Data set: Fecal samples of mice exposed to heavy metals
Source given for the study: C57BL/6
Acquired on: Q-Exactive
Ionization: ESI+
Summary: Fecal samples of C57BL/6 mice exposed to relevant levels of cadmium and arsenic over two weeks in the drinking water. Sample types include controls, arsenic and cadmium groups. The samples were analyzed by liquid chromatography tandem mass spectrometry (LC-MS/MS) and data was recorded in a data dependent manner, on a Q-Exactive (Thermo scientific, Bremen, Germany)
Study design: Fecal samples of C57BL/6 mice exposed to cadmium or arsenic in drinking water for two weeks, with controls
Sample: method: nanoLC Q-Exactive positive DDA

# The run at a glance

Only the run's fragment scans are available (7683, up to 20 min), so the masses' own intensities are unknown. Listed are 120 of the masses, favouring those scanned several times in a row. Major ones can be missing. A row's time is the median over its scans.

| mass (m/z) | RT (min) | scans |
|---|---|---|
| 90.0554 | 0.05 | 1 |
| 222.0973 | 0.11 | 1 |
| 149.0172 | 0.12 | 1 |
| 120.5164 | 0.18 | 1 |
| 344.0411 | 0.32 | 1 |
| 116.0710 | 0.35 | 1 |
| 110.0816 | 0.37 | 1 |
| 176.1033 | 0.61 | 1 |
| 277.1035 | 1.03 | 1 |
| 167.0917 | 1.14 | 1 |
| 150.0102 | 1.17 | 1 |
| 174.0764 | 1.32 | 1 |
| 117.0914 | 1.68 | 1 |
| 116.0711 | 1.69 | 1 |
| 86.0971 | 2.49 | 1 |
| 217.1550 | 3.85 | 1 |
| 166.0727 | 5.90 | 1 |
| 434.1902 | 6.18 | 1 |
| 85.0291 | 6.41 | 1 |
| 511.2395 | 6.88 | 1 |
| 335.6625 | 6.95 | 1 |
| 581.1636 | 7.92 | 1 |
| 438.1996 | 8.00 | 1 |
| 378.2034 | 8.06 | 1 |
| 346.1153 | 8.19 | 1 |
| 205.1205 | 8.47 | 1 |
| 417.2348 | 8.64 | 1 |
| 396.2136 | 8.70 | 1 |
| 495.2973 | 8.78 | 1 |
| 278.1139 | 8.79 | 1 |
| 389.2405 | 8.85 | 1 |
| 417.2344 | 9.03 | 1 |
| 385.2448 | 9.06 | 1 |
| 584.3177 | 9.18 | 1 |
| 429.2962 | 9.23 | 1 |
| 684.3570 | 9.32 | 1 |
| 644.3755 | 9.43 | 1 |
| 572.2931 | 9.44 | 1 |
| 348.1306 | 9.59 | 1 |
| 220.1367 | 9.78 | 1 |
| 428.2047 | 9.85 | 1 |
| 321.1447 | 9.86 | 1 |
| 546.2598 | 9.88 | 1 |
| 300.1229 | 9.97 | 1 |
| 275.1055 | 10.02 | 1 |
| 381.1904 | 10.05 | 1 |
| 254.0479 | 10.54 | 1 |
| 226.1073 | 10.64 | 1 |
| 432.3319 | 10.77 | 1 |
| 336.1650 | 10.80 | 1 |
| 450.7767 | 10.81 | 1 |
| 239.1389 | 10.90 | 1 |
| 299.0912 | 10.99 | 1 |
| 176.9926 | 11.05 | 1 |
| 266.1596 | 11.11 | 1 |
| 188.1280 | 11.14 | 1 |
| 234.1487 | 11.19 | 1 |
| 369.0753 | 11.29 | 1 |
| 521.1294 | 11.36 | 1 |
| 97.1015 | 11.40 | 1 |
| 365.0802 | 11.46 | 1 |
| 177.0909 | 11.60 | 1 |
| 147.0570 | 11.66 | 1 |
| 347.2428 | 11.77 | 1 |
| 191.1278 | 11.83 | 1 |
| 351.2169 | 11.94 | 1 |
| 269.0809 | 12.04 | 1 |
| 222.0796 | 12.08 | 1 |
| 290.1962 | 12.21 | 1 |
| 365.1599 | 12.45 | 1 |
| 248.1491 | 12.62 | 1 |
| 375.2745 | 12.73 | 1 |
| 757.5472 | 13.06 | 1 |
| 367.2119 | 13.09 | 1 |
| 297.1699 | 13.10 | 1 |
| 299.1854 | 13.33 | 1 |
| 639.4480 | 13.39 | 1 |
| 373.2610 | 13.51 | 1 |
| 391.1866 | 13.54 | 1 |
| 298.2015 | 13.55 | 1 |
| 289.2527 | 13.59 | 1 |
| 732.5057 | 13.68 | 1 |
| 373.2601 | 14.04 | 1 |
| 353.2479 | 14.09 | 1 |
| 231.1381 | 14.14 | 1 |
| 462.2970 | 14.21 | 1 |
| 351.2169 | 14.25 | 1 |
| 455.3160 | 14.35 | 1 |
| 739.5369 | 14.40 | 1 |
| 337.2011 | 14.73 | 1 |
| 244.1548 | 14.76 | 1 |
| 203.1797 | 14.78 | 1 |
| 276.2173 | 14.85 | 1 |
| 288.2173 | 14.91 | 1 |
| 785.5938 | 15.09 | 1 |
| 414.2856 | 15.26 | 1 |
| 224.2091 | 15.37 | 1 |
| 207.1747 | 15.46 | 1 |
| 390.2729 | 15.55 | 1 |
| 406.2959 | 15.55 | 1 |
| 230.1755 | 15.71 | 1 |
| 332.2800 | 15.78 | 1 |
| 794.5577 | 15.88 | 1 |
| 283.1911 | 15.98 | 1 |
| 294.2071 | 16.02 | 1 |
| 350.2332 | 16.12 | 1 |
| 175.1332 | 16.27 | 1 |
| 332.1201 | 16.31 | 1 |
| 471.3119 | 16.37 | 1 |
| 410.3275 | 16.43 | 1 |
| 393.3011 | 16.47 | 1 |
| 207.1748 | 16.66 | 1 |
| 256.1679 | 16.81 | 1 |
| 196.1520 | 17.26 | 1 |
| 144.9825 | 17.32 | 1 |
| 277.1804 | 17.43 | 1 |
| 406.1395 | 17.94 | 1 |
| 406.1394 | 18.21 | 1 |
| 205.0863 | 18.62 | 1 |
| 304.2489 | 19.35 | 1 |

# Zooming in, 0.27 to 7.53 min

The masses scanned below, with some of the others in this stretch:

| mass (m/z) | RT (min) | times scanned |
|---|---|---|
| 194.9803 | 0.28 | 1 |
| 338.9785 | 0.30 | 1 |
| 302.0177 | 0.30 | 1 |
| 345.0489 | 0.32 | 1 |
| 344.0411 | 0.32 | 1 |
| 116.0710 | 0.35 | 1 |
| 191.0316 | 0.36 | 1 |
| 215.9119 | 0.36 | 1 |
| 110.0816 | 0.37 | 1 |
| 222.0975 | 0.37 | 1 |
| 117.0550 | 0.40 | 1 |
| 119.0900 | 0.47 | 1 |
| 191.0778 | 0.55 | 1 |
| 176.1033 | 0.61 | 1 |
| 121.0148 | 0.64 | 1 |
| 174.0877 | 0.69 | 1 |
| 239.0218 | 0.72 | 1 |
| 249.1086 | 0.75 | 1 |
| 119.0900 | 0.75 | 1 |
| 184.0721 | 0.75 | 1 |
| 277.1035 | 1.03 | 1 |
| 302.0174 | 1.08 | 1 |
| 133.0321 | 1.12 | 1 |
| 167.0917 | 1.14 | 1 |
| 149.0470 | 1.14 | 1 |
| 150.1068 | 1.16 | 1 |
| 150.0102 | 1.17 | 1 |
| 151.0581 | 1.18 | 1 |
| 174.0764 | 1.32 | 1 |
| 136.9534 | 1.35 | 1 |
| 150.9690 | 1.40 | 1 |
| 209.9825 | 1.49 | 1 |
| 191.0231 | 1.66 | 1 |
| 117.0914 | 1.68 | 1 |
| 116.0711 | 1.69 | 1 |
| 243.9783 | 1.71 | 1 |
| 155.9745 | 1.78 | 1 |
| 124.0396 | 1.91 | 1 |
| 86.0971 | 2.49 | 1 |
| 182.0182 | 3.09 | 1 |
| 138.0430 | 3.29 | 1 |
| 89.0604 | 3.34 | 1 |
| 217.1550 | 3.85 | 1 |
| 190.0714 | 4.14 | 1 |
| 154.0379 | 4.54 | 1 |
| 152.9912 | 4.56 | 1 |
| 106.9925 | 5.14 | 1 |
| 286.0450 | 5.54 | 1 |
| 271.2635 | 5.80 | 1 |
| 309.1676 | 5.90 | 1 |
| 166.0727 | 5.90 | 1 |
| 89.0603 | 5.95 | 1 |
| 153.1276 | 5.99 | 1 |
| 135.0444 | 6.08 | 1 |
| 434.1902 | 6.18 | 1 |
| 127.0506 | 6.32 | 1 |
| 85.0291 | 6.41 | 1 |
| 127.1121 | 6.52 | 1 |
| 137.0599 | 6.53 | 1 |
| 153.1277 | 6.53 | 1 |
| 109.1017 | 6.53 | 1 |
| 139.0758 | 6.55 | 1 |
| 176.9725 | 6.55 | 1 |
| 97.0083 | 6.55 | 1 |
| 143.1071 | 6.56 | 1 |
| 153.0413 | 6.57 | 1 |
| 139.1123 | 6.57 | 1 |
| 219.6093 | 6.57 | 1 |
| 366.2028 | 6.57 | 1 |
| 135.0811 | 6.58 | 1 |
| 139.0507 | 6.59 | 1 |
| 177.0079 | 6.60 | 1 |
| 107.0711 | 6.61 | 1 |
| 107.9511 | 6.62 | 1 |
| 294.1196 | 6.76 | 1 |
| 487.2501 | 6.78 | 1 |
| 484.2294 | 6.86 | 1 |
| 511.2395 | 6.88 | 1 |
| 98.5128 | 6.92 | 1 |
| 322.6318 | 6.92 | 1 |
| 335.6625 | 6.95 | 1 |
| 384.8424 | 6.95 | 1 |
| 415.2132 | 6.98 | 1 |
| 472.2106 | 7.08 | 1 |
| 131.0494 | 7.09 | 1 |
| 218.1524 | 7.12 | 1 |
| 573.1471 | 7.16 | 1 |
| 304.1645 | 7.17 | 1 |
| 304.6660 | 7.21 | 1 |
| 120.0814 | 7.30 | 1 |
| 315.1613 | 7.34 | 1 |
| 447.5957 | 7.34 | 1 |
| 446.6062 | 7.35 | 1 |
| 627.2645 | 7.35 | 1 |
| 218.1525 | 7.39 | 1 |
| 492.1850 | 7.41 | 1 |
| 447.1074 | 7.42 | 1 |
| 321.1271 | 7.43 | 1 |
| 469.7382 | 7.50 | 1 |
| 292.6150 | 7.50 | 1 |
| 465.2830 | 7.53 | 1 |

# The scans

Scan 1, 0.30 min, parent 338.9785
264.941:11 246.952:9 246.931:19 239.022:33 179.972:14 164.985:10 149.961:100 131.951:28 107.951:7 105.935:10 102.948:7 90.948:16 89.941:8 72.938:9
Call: Reads as inorganic or metal-containing ion. Estimated probability 0.80.

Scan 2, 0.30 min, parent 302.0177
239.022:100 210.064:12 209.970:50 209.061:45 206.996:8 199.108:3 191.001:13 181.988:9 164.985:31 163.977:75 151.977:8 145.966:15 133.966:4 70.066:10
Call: Reads as inorganic or metal-containing ion. Estimated probability 0.80.

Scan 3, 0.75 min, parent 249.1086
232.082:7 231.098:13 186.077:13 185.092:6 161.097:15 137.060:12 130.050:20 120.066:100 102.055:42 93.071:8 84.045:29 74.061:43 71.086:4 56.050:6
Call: Likely gamma-glutamylthreonine, CC(O)C(NC(=O)CCC(N)C(=O)O)C(=O)O (C9H16N2O6, [M+H]+). Estimated probability 0.76. Likely class: Carboxylic acids and derivatives.
Peaks:
- 56.050 = C3H6N+
- 71.086 = C5H11+
- 74.061 = C3H8NO+
- 84.045 = C4H6NO+
- 93.071 = C7H9+
- 102.055 = C4H8NO2+ from *CCC(N)C(=O)O
- 120.066 = C4H10NO3+ from *NC(C(=O)O)C(C)O
- 130.050 = C5H8NO3+ from *C(=O)CCC(N)C(=O)O
- 137.060 = C8H9O2+
- 185.092 = C8H13N2O3+ (CH2O2 + H2O lost)
- 186.077 = C8H12NO4+ (CH5NO2 lost)
- 231.098 = C9H15N2O5+ (H2O lost)
- 232.082 = C9H14NO6+ (NH3 lost)
Chance of each structure for C9H16N2O6 [M+H]+:
- gamma-glutamylthreonine, CC(O)C(NC(=O)CCC(N)C(=O)O)C(=O)O 0.76
- other 0.24

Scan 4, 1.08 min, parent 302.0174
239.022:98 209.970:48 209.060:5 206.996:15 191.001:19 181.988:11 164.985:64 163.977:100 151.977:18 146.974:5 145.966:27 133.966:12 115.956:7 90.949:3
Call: Reads as inorganic or metal-containing ion. Estimated probability 0.80.

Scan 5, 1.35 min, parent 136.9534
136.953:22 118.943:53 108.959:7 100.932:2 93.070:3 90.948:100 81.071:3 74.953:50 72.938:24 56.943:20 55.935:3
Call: Reads as inorganic or metal-containing ion. Estimated probability 0.80.

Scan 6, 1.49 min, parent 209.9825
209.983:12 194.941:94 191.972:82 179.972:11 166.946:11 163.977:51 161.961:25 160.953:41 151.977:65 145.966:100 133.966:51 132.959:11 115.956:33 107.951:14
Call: Reads as inorganic or metal-containing ion. Estimated probability 0.80.

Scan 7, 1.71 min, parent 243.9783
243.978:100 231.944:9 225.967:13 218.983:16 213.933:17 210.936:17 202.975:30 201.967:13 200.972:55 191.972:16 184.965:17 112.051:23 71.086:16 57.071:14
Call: Reads as inorganic or metal-containing ion. Estimated probability 0.80.

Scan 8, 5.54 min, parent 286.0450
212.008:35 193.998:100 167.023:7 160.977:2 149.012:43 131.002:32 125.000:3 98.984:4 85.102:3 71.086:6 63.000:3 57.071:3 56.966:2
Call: Reads as metal adduct ion. Estimated probability 0.62.

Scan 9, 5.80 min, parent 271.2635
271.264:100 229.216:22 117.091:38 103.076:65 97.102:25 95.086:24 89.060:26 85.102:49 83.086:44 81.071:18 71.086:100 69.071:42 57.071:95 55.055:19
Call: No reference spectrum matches. Formula: undetermined. Low-mass fragments fit 103.076 C5H11O2+, 97.102 C7H13+, 89.060 C4H9O2+, 85.102 C6H13+, 83.086 C6H11+, 71.086 C5H11+, 69.071 C5H9+, 57.071 C4H9+, 55.055 C4H7+. Possible markers: 89.060 (polyethylene glycol unit).

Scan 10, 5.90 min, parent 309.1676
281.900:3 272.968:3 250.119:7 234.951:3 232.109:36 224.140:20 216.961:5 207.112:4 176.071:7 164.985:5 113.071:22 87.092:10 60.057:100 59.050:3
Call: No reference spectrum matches. Candidate ion formulas, none certain: C13H21N6O3+ 0.18. Low-mass fragments fit 113.071 C5H9N2O+, 87.092 C4H11N2+.

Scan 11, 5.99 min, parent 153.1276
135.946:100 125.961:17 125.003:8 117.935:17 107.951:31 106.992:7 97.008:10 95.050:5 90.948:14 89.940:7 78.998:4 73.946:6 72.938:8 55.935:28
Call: Ion formula C10H17O+; adduct and structure open. Another ion of the same compound would help confirm this. Much of the strong signal is not assigned to this ion.

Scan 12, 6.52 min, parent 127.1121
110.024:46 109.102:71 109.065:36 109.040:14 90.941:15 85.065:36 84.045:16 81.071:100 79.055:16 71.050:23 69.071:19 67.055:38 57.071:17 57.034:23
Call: Ion C8H15O+, likely [M+H]+ of C8H14O; structure open. Estimated probability 0.87.
Peaks:
- 57.034 = C3H5O+ (C5H10 lost)
- 57.071 = C4H9+ (C4H6O lost)
- 67.055 = C5H7+ (C3H8O lost)
- 69.071 = C5H9+ (C3H6O lost)
- 71.050 = C4H7O+ (C4H8 lost)
- 79.055 = C6H7+
- 81.071 = C6H9+ (C2H6O lost)
- 85.065 = C5H9O+ (C3H6 lost)
- 109.102 = C8H13+ (H2O lost)

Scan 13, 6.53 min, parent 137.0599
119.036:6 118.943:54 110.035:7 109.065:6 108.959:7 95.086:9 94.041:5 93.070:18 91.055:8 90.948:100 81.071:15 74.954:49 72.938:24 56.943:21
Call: Reads as inorganic or metal-containing ion. Estimated probability 0.80.

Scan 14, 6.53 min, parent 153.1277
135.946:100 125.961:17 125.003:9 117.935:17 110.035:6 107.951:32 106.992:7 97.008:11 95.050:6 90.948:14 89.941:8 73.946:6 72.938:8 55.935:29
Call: Ion formula C10H17O+; adduct and structure open. This scan alone may not settle the call. Much of the strong signal is not assigned to this ion.

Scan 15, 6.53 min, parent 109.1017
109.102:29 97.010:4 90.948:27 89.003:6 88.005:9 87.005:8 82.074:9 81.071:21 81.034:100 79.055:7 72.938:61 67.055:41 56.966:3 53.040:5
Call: Ion formula probably C8H13+. Another ion of the same compound would help confirm this. Much of the strong signal is not assigned to this ion.

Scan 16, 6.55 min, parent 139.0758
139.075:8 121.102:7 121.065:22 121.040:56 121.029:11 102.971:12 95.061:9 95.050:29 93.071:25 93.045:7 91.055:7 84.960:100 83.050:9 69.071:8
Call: Ion C8H11O2+, likely [M+H]+ of C8H10O2; structure open. Much of the strong signal is not assigned to this ion.

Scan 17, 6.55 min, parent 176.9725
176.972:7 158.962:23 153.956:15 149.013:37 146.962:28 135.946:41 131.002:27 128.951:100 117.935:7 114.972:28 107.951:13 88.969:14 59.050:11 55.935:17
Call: Reads as inorganic or metal-containing ion. Estimated probability 0.80.

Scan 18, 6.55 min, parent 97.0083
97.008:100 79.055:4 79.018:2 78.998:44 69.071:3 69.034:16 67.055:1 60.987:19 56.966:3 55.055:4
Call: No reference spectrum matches. Formula: undetermined. Losses from the precursor: H2O to 78.998, 2 H2O to 60.987.

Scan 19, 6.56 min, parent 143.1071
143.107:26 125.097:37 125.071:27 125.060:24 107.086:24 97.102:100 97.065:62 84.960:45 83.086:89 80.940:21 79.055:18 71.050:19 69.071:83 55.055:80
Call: Ion C8H15O2+, likely [M+H]+ of C8H14O2; structure open. Estimated probability 0.84.
Peaks:
- 55.055 = C4H7+ (C4H8O2 lost)
- 69.071 = C5H9+ (C3H6O2 lost)
- 71.050 = C4H7O+ (C4H8O lost)
- 79.055 = C6H7+
- 83.086 = C6H11+ (C2H4O2 lost)
- 97.065 = C6H9O+ (C2H6O lost)
- 97.102 = C7H13+ (CH2O2 lost)
- 107.086 = C8H11+ (2 H2O lost)
- 125.097 = C8H13O+ (H2O lost)
- 143.107 = C8H15O2+ (precursor)

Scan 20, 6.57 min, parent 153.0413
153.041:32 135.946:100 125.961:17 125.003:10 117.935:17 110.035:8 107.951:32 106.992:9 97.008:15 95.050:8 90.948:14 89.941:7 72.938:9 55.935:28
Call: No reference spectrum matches. Formula: undetermined. Low-mass fragments fit 110.035 C4H4N3O+, 95.050 C6H7O+.

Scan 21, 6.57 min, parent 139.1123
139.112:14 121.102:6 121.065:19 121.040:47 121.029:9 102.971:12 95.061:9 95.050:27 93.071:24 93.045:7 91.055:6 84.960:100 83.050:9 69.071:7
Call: Ion formula C9H15O+; adduct and structure open. Much of the strong signal is not assigned to this ion.

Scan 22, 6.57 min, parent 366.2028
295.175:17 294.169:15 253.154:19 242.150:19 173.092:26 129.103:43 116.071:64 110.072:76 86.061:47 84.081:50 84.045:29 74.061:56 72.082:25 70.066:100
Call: Ion formula probably C18H28N3O5+. Estimated probability 0.63.
Peaks:
- 70.066 = C4H8N+
- 72.082 = C4H10N+
- 74.061 = C3H8NO+
- 84.045 = C4H6NO+
- 84.081 = C5H10N+
- 86.061 = C4H8NO+
- 110.072 = C5H8N3+
- 116.071 = C5H10NO2+
- 129.103 = C6H13N2O+
- 173.092 = C7H13N2O3+
- 242.150 = C11H20N3O3+

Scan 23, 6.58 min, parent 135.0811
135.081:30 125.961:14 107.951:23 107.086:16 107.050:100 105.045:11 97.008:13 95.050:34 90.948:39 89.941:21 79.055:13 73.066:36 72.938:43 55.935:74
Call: Ion formula C9H11O+; adduct and structure open. This scan alone may not settle the call.

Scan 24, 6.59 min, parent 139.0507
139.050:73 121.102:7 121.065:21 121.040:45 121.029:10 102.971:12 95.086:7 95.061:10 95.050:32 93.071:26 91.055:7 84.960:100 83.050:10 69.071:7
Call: Ion C6H7N2O2+, likely [M+H]+ of C6H6N2O2; structure open.

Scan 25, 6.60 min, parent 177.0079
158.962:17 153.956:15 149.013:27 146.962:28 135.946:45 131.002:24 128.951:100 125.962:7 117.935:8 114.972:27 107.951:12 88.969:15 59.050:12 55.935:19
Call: Reads as inorganic or metal-containing ion. Estimated probability 0.80.

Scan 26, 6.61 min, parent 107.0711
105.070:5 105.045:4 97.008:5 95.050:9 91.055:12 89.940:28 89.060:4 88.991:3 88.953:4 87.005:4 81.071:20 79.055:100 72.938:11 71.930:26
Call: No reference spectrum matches. Formula: undetermined.

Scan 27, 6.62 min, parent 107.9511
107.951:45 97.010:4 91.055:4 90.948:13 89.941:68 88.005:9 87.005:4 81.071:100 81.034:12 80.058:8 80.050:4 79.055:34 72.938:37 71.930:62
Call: Likely iron adduct ion: FeH4O3+. Estimated probability 0.97.

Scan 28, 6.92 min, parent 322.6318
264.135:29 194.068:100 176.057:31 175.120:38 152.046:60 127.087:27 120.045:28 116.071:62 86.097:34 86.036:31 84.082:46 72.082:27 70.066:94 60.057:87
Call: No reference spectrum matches. Formula: undetermined. Low-mass fragments fit 116.071 C5H10NO2+, 86.097 C5H12N+, 84.082 C5H10N+, 72.082 C4H10N+, 70.066 C4H8N+. Possible markers: 86.097 (leucine or isoleucine immonium), 84.082 (lysine or pipecolate immonium), 70.066 (proline immonium).

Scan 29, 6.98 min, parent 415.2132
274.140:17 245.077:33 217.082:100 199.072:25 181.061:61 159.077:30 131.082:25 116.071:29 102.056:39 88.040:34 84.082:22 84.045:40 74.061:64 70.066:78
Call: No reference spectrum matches. Formula: undetermined. Low-mass fragments fit 159.077 C6H11N2O3+, 131.082 C5H11N2O2+, 116.071 C5H10NO2+, 102.056 C4H8NO2+, 88.040 C3H6NO2+, 84.082 C5H10N+, 84.045 C4H6NO+, 74.061 C3H8NO+, 70.066 C4H8N+. Possible markers: 84.082 (lysine or pipecolate immonium), 84.045 (glutamate or glutamine fragment), 70.066 (proline immonium).

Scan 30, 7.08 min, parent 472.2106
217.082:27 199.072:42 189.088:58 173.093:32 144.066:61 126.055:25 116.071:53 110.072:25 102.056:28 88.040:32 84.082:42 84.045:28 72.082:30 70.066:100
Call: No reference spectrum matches. Formula: undetermined. Low-mass fragments fit 173.093 C7H13N2O3+, 144.066 C6H10NO3+, 116.071 C5H10NO2+, 102.056 C4H8NO2+, 88.040 C3H6NO2+, 84.082 C5H10N+, 84.045 C4H6NO+, 72.082 C4H10N+, 70.066 C4H8N+. Possible markers: 84.082 (lysine or pipecolate immonium), 84.045 (glutamate or glutamine fragment), 70.066 (proline immonium).

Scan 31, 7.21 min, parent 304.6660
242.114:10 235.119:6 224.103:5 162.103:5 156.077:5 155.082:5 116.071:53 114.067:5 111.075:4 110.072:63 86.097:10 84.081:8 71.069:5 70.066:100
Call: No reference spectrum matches. Formula: undetermined. Low-mass fragments fit 86.097 C5H12N+, 84.081 C5H10N+, 70.066 C4H8N+. Possible markers: 70.066 (proline immonium).

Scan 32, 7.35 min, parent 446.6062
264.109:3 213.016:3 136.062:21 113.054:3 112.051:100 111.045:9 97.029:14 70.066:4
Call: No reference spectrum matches. Formula: undetermined. Low-mass fragments fit 112.051 C4H6N3O+, 111.045 C6H7O2+, 97.029 C5H5O2+.

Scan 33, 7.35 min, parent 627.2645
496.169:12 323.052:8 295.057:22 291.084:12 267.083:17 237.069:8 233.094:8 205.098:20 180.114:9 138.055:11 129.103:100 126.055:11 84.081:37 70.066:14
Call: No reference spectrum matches. Formula: undetermined. Low-mass fragments fit 84.081 C5H10N+, 70.066 C4H8N+. Possible markers: 84.081 (lysine or pipecolate immonium).

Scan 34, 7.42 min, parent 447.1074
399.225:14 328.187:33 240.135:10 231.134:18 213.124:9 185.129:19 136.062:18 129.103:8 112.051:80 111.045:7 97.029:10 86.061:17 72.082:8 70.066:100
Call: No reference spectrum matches. Formula: undetermined. Low-mass fragments fit 112.051 C4H6N3O+, 111.045 C6H7O2+, 97.029 C5H5O2+, 86.061 C4H8NO+, 72.082 C4H10N+, 70.066 C4H8N+. Possible markers: 70.066 (proline immonium).

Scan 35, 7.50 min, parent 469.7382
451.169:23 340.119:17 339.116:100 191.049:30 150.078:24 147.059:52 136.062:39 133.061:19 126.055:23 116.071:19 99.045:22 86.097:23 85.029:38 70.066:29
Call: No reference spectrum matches. Formula: undetermined. Low-mass fragments fit 116.071 C5H10NO2+, 99.045 C5H7O2+, 86.097 C5H12N+, 85.029 C4H5O2+, 70.066 C4H8N+. Possible markers: 86.097 (leucine or isoleucine immonium), 70.066 (proline immonium).

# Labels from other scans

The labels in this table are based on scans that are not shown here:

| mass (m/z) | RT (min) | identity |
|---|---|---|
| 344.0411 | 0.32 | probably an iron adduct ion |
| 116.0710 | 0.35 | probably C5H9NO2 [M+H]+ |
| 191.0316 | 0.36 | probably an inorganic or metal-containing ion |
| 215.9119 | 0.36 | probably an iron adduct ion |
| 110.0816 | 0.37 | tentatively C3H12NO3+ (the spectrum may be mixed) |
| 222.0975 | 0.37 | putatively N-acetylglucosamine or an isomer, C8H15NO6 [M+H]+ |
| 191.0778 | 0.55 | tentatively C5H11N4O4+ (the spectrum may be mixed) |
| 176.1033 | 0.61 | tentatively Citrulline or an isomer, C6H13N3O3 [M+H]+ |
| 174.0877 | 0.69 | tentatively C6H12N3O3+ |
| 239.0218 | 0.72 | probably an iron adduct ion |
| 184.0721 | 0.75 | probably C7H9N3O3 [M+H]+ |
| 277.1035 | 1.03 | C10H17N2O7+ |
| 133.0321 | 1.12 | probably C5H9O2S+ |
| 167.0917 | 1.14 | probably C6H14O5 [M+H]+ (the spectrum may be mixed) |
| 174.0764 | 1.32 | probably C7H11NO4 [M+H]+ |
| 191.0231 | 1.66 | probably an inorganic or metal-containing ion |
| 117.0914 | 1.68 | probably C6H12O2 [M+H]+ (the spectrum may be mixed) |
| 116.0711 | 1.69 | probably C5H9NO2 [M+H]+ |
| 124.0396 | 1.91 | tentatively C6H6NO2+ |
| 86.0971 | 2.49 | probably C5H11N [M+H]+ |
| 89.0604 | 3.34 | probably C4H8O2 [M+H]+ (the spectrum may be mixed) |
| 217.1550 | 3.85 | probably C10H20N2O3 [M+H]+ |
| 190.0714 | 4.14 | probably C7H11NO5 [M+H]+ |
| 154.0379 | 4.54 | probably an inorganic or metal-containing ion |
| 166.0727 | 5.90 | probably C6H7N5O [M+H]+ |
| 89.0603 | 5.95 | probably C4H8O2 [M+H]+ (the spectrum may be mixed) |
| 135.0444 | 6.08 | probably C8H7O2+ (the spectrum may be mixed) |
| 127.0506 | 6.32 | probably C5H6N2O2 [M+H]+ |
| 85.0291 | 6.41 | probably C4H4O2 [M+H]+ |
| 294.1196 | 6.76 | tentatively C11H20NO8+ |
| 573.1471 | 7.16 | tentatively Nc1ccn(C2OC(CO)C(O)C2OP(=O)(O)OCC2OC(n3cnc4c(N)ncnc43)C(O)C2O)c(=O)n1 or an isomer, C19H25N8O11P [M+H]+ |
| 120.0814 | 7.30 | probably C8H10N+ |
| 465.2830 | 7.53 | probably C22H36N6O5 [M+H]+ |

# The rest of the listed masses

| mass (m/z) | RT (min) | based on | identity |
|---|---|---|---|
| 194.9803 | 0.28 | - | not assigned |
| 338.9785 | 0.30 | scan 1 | probably an inorganic or metal-containing ion |
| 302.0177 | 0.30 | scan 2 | probably an inorganic or metal-containing ion |
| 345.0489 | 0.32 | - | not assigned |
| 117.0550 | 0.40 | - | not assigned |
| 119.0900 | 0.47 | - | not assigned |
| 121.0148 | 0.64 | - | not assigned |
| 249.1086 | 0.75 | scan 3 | likely gamma-glutamylthreonine, C9H16N2O6 [M+H]+ |
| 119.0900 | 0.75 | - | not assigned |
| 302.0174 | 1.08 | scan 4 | probably an inorganic or metal-containing ion |
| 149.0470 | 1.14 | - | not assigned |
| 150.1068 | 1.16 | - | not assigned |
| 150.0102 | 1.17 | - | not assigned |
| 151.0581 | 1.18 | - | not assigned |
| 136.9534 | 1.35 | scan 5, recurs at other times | probably an inorganic or metal-containing ion (perhaps background, or a peak's tail) |
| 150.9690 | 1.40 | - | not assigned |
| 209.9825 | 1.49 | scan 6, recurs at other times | probably an inorganic or metal-containing ion (perhaps background, or a peak's tail) |
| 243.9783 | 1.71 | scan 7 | probably an inorganic or metal-containing ion |
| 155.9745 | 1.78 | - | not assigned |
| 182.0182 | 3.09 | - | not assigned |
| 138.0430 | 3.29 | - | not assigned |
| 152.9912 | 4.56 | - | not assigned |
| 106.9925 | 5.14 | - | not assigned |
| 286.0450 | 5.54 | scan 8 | probably a metal adduct ion |
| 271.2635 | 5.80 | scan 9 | not assigned |
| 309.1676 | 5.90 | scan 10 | not assigned |
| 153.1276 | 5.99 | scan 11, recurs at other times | probably C10H17O+ (the spectrum may be mixed) (perhaps background, or a peak's tail) |
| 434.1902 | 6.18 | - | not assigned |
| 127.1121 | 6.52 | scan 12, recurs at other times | probably C8H14O [M+H]+ (perhaps background, or a peak's tail) |
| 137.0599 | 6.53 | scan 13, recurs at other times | probably an inorganic or metal-containing ion (perhaps background, or a peak's tail) |
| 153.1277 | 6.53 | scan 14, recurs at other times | probably C10H17O+ (the spectrum may be mixed) (perhaps background, or a peak's tail) |
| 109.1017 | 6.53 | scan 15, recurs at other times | tentatively C8H13+ (the spectrum may be mixed) (perhaps background, or a peak's tail) |
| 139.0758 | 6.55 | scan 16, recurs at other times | probably C8H10O2 [M+H]+ (the spectrum may be mixed) (perhaps background, or a peak's tail) |
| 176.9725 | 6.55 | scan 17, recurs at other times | probably an inorganic or metal-containing ion (perhaps background, or a peak's tail) |
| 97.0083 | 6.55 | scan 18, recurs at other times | not assigned (perhaps background, or a peak's tail) |
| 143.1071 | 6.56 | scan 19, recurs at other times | probably C8H14O2 [M+H]+ (perhaps background, or a peak's tail) |
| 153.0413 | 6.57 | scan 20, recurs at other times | not assigned (perhaps background, or a peak's tail) |
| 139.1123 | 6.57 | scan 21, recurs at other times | probably C9H15O+ (the spectrum may be mixed) (perhaps background, or a peak's tail) |
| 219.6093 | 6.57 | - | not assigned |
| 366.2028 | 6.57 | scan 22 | tentatively C18H28N3O5+ |
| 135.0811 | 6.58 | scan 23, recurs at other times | probably C9H11O+ (perhaps background, or a peak's tail) |
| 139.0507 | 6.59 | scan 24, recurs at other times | probably C6H6N2O2 [M+H]+ (perhaps background, or a peak's tail) |
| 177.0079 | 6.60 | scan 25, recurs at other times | probably an inorganic or metal-containing ion (perhaps background, or a peak's tail) |
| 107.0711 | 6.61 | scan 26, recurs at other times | not assigned (perhaps background, or a peak's tail) |
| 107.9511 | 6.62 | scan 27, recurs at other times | probably an iron adduct ion (perhaps background, or a peak's tail) |
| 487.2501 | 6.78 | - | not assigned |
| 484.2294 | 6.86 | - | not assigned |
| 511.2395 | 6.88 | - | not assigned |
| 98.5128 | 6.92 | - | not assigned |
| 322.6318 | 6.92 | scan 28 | not assigned |
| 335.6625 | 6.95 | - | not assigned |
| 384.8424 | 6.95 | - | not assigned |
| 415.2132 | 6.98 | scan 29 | not assigned |
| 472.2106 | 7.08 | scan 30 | not assigned |
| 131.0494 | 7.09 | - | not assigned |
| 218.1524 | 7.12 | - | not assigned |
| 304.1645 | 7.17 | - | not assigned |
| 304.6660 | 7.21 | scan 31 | not assigned |
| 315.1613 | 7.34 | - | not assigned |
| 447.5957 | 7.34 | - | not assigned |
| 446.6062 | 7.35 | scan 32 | not assigned |
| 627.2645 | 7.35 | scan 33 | not assigned |
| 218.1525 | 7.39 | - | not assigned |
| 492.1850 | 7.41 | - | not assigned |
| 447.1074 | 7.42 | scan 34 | not assigned |
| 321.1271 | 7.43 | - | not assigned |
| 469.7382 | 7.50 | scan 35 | not assigned |
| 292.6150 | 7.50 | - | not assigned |